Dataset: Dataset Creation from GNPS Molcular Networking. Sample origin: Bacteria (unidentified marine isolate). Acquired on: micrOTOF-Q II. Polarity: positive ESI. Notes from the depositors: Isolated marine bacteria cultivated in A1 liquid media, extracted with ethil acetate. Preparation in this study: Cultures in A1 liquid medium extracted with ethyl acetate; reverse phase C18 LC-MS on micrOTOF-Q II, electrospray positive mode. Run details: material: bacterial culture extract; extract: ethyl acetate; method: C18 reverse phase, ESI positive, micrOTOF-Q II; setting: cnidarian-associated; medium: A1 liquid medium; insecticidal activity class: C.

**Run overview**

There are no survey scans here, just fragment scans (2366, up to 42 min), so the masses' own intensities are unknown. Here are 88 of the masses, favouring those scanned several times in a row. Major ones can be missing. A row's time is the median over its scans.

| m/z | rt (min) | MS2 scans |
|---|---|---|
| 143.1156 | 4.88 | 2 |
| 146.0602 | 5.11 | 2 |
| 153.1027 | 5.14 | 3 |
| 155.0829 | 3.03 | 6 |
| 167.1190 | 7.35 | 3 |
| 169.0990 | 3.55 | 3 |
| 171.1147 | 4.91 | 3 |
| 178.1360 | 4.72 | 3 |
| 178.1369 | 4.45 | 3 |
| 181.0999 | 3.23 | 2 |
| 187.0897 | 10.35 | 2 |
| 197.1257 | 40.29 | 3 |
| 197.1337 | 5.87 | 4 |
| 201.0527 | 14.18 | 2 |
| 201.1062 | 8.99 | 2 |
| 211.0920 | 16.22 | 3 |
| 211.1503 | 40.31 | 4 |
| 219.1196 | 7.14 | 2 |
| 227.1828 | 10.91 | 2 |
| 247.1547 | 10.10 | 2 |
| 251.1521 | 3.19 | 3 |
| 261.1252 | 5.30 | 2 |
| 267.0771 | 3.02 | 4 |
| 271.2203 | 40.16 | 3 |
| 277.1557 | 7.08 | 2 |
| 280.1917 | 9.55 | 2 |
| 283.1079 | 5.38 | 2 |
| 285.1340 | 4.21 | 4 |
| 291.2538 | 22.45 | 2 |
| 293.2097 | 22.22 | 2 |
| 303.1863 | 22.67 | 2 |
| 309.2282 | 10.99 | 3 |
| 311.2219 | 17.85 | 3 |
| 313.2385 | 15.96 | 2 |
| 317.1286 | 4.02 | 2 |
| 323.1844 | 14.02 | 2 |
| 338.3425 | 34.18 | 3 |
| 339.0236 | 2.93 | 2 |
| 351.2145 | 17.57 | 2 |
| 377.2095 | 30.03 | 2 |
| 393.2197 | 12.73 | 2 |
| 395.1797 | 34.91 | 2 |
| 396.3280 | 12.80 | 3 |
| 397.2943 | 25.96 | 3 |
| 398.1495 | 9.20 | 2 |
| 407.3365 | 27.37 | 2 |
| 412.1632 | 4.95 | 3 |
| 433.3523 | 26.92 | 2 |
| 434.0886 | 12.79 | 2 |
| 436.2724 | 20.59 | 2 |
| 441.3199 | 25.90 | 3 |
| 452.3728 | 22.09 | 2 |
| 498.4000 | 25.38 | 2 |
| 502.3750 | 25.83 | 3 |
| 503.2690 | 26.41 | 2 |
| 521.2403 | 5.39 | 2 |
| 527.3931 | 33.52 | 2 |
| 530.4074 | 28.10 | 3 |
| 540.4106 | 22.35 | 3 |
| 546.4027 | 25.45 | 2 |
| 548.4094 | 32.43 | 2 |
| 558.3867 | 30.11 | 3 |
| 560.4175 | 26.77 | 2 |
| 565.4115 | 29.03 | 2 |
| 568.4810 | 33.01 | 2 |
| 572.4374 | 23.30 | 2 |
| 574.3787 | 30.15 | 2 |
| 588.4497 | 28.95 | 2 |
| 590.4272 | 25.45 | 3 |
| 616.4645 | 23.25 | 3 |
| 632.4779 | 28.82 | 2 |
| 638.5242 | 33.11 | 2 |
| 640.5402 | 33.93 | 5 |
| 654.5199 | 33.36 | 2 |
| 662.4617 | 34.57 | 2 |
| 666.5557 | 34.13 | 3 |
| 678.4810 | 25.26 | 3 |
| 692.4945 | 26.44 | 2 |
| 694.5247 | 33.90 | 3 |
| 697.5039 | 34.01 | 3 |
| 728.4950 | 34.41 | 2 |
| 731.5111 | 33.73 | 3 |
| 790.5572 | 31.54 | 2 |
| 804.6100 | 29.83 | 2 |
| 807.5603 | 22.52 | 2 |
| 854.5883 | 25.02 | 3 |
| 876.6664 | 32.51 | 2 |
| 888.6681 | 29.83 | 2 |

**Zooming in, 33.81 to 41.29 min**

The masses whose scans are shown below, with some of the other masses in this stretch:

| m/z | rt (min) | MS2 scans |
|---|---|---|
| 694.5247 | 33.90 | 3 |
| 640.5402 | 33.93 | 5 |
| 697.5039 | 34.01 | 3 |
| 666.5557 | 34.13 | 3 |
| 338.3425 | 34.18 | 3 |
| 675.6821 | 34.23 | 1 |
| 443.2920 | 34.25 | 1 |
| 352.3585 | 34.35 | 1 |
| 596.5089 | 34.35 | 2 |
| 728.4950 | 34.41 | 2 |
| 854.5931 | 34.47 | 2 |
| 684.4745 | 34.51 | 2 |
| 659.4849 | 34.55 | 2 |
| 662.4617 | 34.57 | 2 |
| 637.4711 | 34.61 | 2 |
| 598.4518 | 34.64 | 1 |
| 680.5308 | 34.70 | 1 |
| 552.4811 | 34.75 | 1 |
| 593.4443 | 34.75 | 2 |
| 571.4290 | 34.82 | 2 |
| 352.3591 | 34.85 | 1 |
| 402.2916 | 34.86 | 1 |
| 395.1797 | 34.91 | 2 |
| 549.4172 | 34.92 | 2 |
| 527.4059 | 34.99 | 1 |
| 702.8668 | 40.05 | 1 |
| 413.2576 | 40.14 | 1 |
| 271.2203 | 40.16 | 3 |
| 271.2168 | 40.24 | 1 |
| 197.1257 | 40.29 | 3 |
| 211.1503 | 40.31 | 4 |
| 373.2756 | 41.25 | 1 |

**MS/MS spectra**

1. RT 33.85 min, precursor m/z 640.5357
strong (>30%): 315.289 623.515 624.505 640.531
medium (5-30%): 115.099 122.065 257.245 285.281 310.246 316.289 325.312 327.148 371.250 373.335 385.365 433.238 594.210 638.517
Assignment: No formula scored well. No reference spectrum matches.

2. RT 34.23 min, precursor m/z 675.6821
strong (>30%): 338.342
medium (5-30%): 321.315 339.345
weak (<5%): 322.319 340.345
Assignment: The ion is C44H87N2O2+.
Annotated peaks:
m/z 321.315 C22H41O+
m/z 338.342 C22H44NO+

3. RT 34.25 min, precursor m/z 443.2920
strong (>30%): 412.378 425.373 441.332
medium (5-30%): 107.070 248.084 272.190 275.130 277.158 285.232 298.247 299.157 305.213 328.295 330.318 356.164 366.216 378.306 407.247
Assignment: Low-mass fragments fit 107.070 C4H11O3+. No formula scored well. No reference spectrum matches.

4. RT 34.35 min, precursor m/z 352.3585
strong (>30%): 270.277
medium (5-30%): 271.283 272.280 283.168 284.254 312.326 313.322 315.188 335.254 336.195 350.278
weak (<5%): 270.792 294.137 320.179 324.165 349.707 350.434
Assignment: Tentative composition C23H46NO+.
Chance of each structure for C23H45NO [M+H]+:
N-cyclohexylheptadecanamide, CCCCCCCCCCCCCCCCC(=O)NC1CCCCC1 0.16
none of these 0.84
Annotated peaks:
m/z 270.277 C17H36NO+ (loss of C6H10)
m/z 312.326 C20H42NO+ (loss of C3H4)

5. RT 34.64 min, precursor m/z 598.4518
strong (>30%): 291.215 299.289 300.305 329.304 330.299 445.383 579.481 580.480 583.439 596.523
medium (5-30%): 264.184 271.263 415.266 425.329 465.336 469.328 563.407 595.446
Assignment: Precursor loses H2O + NH3 to 563.407. No formula scored well. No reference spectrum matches.

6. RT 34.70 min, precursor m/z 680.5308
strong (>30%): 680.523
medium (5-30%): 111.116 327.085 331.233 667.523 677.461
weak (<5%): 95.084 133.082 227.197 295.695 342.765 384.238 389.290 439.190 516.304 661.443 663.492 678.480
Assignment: Low-mass fragments fit 111.116 C8H15+. No formula scored well. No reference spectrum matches.

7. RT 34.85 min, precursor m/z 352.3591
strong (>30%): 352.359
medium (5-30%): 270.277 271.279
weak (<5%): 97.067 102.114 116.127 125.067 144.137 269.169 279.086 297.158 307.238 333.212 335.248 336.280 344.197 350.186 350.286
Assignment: Candidate ion formulas, none certain: C23H46NO+, score 0.09. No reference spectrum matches.

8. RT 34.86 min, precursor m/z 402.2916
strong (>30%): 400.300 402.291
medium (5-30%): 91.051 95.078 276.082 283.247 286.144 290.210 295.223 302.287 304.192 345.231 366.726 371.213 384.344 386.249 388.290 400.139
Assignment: No formula scored well. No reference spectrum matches.

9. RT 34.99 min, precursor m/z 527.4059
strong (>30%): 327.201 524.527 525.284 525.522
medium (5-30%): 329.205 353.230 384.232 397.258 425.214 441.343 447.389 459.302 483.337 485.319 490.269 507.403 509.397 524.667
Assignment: No formula scored well. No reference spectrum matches.

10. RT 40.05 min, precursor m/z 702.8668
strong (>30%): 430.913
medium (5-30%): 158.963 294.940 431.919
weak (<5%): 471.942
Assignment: Reads as salt cluster ion.

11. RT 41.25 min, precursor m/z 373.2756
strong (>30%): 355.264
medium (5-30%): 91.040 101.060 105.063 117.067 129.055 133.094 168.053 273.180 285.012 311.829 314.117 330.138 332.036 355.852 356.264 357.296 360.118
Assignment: C24H37O3+; most likely C24H36O3 as [M+H]+. No structure assigned. Much of the strong signal is not assigned to this ion.

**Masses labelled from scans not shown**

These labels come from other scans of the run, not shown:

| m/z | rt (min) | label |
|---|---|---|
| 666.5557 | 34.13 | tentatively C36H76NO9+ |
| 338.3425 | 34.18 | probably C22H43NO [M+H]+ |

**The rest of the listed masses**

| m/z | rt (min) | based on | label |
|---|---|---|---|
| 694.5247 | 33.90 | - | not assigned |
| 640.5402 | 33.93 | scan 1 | not assigned |
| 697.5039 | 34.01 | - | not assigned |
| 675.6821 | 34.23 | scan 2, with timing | probably [2M+H]+ of the molecule that gives 338.3425 (C22H43NO) |
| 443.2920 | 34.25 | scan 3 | not assigned |
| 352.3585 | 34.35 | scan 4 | tentatively C23H46NO+ |
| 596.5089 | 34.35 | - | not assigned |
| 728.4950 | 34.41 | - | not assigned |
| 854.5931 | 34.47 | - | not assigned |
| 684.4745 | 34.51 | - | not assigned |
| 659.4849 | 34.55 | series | probably an ethoxylated polymer, in a series with steps of C2H4O |
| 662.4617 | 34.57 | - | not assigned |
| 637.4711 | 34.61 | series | probably an ethoxylated polymer, in a series with steps of C2H4O |
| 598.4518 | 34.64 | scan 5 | not assigned |
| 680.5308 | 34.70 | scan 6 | not assigned |
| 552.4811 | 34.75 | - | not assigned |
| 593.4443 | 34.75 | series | probably an ethoxylated polymer, in a series with steps of C2H4O |
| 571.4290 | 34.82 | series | probably an ethoxylated polymer, in a series with steps of C2H4O |
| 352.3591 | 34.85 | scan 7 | not assigned |
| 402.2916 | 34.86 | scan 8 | not assigned |
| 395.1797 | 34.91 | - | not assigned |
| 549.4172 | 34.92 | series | probably an ethoxylated polymer, in a series with steps of C2H4O |
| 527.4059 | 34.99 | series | probably an ethoxylated polymer, in a series with steps of C2H4O |
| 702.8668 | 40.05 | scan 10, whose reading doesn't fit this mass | not assigned |
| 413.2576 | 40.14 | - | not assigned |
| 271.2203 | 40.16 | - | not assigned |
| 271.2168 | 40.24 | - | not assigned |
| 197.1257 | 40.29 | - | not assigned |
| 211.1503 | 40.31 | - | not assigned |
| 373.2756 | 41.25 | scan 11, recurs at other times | probably C24H36O3 [M+H]+ (the spectrum may be mixed) (perhaps background, or a peak's tail) |

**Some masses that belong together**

- At 34.18 min, 2 masses probably come from one molecule, C22H43NO: 338.3425 [M+H]+ and 675.6821 [2M+H]+.